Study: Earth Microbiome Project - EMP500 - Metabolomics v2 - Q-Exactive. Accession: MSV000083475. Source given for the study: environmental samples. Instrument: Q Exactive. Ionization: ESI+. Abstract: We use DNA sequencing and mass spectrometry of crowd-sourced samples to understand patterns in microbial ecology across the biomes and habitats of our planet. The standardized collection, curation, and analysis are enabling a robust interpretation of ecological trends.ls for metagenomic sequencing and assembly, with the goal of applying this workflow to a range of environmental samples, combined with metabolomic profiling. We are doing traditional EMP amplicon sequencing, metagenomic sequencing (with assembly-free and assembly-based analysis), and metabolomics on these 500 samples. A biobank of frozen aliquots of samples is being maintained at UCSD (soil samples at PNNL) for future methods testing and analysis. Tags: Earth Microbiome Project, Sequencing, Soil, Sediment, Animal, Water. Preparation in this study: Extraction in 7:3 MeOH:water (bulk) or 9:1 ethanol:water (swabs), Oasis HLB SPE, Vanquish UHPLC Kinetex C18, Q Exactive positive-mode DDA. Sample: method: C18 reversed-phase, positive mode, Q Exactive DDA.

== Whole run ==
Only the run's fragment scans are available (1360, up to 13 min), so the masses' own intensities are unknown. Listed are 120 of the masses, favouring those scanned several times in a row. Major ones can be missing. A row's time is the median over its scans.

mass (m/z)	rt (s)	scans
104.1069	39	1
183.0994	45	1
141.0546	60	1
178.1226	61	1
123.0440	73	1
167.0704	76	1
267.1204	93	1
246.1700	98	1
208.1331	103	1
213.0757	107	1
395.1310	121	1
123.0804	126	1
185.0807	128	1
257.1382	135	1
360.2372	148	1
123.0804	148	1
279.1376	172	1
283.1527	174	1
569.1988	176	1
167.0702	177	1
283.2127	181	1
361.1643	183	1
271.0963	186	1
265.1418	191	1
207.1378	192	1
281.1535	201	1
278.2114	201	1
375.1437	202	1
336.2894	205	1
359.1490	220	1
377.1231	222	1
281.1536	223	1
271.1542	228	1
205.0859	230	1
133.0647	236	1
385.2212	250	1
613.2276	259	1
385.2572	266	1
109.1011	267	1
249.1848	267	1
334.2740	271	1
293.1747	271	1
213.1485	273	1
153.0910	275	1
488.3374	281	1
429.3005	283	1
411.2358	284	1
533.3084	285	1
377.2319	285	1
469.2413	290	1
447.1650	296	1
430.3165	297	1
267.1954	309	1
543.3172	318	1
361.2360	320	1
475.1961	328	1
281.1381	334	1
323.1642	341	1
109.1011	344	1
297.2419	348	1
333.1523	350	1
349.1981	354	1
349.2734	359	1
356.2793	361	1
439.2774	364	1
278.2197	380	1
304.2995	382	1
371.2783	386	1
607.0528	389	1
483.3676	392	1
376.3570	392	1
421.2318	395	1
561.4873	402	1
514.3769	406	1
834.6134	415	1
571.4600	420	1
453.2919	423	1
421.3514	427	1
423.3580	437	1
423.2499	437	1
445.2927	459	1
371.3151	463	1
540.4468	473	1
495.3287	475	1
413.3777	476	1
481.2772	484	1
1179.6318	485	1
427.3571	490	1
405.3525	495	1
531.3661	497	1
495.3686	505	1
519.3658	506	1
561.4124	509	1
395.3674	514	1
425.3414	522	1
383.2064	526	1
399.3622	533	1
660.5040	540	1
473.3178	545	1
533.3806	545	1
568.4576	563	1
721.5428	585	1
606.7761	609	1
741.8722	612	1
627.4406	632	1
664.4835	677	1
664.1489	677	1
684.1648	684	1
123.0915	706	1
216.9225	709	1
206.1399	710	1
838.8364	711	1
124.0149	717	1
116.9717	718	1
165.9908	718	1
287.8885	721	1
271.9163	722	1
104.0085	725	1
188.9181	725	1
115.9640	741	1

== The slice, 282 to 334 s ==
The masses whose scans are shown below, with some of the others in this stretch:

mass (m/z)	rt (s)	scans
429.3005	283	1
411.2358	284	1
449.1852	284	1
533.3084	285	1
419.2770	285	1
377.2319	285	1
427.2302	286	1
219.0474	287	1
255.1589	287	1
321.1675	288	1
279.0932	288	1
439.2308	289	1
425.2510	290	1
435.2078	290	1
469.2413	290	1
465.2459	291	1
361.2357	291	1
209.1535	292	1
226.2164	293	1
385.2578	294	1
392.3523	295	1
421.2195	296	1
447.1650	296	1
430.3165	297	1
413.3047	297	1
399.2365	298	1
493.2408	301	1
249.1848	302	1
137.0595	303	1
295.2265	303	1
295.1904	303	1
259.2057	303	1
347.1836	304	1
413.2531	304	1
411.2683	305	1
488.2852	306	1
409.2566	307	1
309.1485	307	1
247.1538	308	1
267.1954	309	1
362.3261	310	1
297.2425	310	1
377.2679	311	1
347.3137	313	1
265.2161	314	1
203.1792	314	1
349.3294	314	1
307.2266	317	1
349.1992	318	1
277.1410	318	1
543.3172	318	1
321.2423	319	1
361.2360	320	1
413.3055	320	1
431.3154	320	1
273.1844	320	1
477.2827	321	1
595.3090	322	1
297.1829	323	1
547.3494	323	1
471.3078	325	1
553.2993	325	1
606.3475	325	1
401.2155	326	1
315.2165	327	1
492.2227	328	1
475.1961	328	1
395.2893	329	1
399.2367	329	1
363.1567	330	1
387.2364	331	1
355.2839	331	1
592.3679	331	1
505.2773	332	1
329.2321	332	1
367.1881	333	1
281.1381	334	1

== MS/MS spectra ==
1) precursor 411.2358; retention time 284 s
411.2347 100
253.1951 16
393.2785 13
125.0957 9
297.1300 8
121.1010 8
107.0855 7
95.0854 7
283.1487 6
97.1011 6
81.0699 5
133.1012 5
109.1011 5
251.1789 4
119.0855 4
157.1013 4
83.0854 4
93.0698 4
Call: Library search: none. Formula: undetermined. Fragments with one fitting formula: 125.0957 C8H13O+, 107.0855 C8H11+, 97.1011 C7H13+, 95.0854 C7H11+, 81.0699 C6H9+.

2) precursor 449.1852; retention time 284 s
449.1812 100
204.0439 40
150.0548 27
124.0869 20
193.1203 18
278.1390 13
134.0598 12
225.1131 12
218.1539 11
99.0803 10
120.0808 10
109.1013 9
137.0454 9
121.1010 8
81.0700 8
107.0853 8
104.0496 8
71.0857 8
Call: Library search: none. Ranked ion formulas (unconfirmed): C21H29N4O5S+, score 0.53. The first would be C21H28N4O5S as [M+H]+. Fragments with one fitting formula: 137.0454 C5H5N4O+, 124.0869 C6H10N3+, 120.0808 C8H10N+, 109.1013 C8H13+, 99.0803 C6H11O+. Often a marker: 120.0808 (phenylalanine immonium); isomers are possible.

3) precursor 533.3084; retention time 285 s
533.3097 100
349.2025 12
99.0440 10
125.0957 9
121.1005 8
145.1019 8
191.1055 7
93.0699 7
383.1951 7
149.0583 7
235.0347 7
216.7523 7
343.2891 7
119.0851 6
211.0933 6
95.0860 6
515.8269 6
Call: Best ion formula, uncertain: C30H45O8+. A better scan would help confirm this.

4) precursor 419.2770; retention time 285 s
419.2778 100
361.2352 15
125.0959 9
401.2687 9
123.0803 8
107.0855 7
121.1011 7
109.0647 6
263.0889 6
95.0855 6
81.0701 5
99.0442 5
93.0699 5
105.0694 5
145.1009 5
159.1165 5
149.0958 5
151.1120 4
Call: C23H40NaO5+; most likely C23H40O5 as [M+Na]+. No structure assigned. Confidence 0.77.
Chance of each structure for C23H40O5 [M+Na]+:
  CC1CCC2C3(C)COC(C)(C)OC3CCC2(C)C12CCC(CO)(CCO)O2: 0.22
  CC(C)C12CCC3C4(C)CCCC(C)(CO)C4C(CO)C3(O)C1OC(C)(C)O2: 0.05
  CC1(C)OCC(C2(C)CCC3C4(C)CCCC(C)(C)C4C(O)C(O)C3(C)O2)O1: 0.05
  none of these: 0.68

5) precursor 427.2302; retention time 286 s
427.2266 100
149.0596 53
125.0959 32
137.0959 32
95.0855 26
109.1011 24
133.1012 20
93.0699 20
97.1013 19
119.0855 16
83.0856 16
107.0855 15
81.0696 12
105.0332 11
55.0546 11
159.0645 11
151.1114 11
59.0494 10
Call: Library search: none. Formula: undetermined. Fragments with one fitting formula: 137.0959 C9H13O+, 133.1012 C10H13+, 125.0959 C8H13O+, 109.1011 C8H13+, 95.0855 C7H11+.

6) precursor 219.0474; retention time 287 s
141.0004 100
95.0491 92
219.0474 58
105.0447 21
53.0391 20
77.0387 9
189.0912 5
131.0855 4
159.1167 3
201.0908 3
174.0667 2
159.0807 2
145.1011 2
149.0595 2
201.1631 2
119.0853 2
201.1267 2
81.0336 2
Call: Likely Diphenylsulfone, O=S(=O)(c1ccccc1)c1ccccc1 (C12H10O2S, [M+H]+). Confidence 0.88. Likely class: Benzene and substituted derivatives.
Chance of each structure for C12H10O2S [M+H]+:
  Diphenylsulfone, O=S(=O)(c1ccccc1)c1ccccc1: 0.88
  none of these: 0.12

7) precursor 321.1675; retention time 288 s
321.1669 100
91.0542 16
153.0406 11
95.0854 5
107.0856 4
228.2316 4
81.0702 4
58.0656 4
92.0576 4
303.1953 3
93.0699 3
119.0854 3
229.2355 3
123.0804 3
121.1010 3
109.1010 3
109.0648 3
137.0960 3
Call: Best ion formula, uncertain: C16H26NaO5+. This ion alone may not settle the call. Confidence 0.87.

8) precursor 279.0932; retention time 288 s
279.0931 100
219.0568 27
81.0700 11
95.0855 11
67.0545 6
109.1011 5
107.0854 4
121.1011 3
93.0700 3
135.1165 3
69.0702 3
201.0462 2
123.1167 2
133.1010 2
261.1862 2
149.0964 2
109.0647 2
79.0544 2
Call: The ion is C18H16OP+.

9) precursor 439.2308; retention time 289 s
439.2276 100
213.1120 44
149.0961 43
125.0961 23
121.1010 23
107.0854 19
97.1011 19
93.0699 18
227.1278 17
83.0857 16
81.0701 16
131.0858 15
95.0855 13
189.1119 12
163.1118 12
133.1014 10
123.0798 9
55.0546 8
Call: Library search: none. Ranked ion formulas (unconfirmed): C21H36NaO8+, score 0.11. Fragments with one fitting formula: 149.0961 C10H13O+, 125.0961 C8H13O+, 107.0854 C8H11+, 97.1011 C7H13+, 93.0699 C7H9+.

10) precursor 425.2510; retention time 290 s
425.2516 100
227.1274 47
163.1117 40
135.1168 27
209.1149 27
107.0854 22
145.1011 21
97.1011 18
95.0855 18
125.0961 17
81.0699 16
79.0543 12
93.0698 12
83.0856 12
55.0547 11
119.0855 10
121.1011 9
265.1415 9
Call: C23H37O7+; most likely C23H36O7 as [M+H]+. No structure assigned. Confidence 0.75.

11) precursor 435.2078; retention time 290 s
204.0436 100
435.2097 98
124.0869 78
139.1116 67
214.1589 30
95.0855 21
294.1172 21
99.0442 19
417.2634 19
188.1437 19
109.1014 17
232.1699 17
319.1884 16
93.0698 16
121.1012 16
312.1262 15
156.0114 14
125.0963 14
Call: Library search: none. Formula: undetermined. Fragments with one fitting formula: 139.1116 C9H15O+, 124.0869 C6H10N3+, 109.1014 C8H13+, 99.0442 C5H7O2+, 95.0855 C7H11+.

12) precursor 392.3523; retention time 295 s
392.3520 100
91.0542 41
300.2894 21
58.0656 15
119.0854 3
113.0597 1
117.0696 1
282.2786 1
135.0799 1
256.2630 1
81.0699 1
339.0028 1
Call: C25H46NO2+; most likely C25H46NO2 as [M]+. No structure assigned. Confidence 0.92. Likely class: Benzene and substituted derivatives.
Chance of each structure for C25H46NO2 [M]+:
  C[N+](C)(CCCCCCCCCCCCCCC(O)CO)Cc1ccccc1 (in silico): 0.18
  none of these: 0.82

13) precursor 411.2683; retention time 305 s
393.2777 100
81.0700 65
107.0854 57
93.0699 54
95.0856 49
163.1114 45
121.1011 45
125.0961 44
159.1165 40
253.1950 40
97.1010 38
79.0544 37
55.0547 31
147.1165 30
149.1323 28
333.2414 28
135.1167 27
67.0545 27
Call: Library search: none. Formula: undetermined. Fragments with one fitting formula: 163.1114 C11H15O+, 107.0854 C8H11+, 95.0856 C7H11+, 93.0699 C7H9+, 81.0700 C6H9+.

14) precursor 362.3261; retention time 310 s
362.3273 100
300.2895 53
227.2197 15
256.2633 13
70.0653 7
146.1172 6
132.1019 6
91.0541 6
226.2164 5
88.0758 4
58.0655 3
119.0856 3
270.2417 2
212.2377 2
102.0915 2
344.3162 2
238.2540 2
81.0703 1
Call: The ion is C20H44NO4+. Confidence 0.93. Likely class: Organonitrogen compounds.

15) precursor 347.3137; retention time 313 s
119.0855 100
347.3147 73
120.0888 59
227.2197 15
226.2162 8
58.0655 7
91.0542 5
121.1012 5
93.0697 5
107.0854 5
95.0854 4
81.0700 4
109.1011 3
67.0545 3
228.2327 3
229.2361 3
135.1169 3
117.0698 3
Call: Best ion formula, uncertain: C23H40NO+. What was isolated is the M+1 isotope of that ion. Confidence 0.67.

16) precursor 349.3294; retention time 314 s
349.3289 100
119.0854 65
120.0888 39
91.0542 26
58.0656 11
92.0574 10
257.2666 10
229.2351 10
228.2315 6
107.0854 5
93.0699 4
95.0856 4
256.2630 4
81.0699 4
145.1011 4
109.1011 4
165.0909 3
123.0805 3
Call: C23H42NO+; most likely C23H42NO as [M]+. No structure assigned. Confidence 0.82. Likely class: Benzene and substituted derivatives. What was isolated is the M+1 isotope of that ion.

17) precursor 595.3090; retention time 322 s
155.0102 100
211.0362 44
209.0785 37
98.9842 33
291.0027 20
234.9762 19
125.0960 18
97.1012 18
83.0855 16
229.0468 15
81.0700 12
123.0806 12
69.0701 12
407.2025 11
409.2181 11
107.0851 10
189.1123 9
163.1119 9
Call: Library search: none. Formula: undetermined. Fragments with one fitting formula: 125.0960 C8H13O+, 123.0806 C8H11O+, 97.1012 C7H13+, 83.0855 C6H11+, 81.0700 C6H9+.

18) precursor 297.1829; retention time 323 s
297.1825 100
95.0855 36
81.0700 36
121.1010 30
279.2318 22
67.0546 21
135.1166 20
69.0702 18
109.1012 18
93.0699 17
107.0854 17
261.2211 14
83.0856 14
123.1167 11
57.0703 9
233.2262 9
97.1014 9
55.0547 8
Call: Best ion formula, uncertain: C18H26NaO2+. This ion alone may not settle the call. Confidence 0.89.

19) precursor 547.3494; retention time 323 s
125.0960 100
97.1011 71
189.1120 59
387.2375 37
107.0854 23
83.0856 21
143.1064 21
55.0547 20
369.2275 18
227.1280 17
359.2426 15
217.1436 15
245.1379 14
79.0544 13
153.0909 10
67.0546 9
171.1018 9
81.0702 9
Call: C28H51O10+; most likely C28H50O10 as [M+H]+. No structure assigned. Confidence 0.83.

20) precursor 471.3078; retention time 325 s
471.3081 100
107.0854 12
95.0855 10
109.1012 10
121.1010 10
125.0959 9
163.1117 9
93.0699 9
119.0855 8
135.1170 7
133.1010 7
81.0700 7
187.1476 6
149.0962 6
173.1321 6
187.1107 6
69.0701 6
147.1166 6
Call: Best ion formula, uncertain: C27H44NaO5+. Confidence 0.88. Likely class: Steroids and steroid derivatives. This ion alone may not settle the call.

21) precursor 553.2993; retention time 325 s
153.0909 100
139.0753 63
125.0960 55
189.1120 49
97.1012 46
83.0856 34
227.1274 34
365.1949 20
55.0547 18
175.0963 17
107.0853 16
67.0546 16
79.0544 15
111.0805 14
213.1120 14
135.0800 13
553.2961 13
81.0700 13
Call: Best ion formula, uncertain: C29H45O10+. This ion alone may not settle the call. Confidence 0.52.

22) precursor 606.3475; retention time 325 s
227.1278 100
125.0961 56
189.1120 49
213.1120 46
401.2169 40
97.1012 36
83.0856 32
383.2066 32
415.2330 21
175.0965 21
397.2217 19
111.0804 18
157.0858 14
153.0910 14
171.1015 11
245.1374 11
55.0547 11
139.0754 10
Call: Best ion formula, uncertain: C29H52NO12+.

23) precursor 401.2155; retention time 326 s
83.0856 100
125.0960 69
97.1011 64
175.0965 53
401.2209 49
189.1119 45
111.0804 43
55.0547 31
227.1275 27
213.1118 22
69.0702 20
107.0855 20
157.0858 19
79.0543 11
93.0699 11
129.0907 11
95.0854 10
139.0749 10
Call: Best ion formula, uncertain: C20H33O8+. Confidence 0.70.

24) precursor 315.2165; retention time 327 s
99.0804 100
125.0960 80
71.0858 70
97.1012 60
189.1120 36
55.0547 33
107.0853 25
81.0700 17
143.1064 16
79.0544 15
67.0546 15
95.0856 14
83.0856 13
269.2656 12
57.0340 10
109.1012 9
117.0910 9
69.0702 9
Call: Best ion formula, uncertain: C17H31O5+. Confidence 0.81.

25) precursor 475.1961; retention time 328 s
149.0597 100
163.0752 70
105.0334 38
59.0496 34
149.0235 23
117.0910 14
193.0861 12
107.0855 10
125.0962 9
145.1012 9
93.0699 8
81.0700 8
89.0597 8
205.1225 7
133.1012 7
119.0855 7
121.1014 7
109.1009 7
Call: Best ion formula, uncertain: C25H31O9+. Confidence 0.77.

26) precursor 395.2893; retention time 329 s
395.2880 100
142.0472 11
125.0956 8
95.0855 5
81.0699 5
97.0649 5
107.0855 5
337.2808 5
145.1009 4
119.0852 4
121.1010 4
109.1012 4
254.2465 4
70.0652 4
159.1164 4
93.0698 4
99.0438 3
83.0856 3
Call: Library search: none. Formula: undetermined. Fragments with one fitting formula: 125.0956 C8H13O+, 107.0855 C8H11+, 97.0649 C6H9O+, 95.0855 C7H11+, 81.0699 C6H9+.

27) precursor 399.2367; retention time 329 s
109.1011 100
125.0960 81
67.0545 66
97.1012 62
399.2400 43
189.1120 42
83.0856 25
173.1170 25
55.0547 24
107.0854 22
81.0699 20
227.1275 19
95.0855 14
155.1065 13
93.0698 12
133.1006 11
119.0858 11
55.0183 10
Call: The ion is C21H35O7+. A better scan would help confirm this. Confidence 0.92.

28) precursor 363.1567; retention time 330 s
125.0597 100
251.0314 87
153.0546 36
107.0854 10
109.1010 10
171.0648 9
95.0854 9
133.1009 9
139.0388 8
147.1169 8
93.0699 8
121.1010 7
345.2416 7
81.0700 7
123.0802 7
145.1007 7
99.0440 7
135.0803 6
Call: C16H28O7P+; most likely C16H27O7P as [M+H]+. No structure assigned. A better scan would help confirm this. Confidence 0.71.

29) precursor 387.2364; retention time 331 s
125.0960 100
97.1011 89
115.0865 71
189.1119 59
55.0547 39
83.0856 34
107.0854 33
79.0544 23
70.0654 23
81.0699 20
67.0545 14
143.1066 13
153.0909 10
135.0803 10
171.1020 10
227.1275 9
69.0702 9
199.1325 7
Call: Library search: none. Formula: undetermined. Fragments with one fitting formula: 125.0960 C8H13O+, 115.0865 C5H11N2O+, 97.1011 C7H13+, 83.0856 C6H11+, 55.0547 C4H7+.

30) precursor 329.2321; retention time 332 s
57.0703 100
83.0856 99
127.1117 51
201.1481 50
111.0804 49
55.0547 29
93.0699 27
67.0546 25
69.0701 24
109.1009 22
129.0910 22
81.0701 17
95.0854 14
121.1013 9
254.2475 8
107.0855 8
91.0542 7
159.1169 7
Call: Best ion formula, uncertain: C18H33O5+. Confidence 0.81.

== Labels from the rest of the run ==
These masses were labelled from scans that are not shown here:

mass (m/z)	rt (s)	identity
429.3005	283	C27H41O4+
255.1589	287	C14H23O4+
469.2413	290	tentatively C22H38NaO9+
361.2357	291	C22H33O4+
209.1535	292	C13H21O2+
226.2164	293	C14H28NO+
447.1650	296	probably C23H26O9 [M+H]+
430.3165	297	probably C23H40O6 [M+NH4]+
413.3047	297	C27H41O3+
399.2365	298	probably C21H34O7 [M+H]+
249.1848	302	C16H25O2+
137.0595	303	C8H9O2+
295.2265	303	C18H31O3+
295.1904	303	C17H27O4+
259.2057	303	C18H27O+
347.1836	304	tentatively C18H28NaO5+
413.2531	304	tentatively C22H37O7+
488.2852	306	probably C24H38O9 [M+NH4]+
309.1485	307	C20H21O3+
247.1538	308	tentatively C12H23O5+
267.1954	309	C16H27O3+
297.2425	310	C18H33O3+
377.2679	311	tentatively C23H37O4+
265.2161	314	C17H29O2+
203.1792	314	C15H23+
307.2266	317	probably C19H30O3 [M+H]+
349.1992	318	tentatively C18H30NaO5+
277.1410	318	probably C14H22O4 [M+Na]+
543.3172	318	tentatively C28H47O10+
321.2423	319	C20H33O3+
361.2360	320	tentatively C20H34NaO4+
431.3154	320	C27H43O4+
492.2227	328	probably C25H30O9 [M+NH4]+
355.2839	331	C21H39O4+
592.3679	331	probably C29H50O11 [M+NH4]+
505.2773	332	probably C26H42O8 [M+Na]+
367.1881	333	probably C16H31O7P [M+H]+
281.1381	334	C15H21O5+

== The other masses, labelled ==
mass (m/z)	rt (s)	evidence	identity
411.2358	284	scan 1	not assigned
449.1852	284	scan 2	not assigned
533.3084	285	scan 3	tentatively C30H45O8+
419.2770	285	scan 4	probably C23H40O5 [M+Na]+
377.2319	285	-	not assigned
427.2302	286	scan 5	not assigned
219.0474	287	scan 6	likely Diphenylsulfone, C12H10O2S [M+H]+, usually a lab contaminant
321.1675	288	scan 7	tentatively C16H26NaO5+
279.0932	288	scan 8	probably C18H16OP+
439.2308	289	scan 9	not assigned
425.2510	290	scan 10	probably C23H36O7 [M+H]+
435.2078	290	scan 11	not assigned
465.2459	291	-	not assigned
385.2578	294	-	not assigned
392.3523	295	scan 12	probably C25H46NO2 [M]+
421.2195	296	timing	probably [M+Na]+ of the molecule that gives 399.2365 (C21H34O7)
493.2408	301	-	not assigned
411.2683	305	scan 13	not assigned
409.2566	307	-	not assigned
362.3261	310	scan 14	C20H44NO4+
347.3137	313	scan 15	perhaps an isotope peak of C23H40NO+
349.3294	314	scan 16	perhaps an isotope peak of C23H42NO+
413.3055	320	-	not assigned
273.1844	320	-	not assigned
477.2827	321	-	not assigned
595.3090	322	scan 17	not assigned
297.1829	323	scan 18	tentatively C18H26NaO2+
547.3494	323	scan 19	probably C28H50O10 [M+H]+
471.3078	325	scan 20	tentatively C27H44NaO5+
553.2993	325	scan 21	tentatively C29H45O10+
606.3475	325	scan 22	tentatively C29H52NO12+
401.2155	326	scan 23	tentatively C20H33O8+
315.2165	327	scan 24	tentatively C17H31O5+
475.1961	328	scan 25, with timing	probably [M+H]+ of the molecule that gives 492.2227 (C25H30O9)
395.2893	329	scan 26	not assigned
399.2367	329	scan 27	probably C21H35O7+
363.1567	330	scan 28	probably C16H27O7P [M+H]+
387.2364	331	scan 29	not assigned
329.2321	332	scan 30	tentatively C18H33O5+

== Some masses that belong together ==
- At 298 s, 2 masses probably come from one molecule, C21H34O7: 399.2365 [M+H]+ and 421.2195 [M+Na]+.
- At 328 s, 2 masses probably come from one molecule, C25H30O9: 492.2227 [M+NH4]+ and 475.1961 [M+H]+.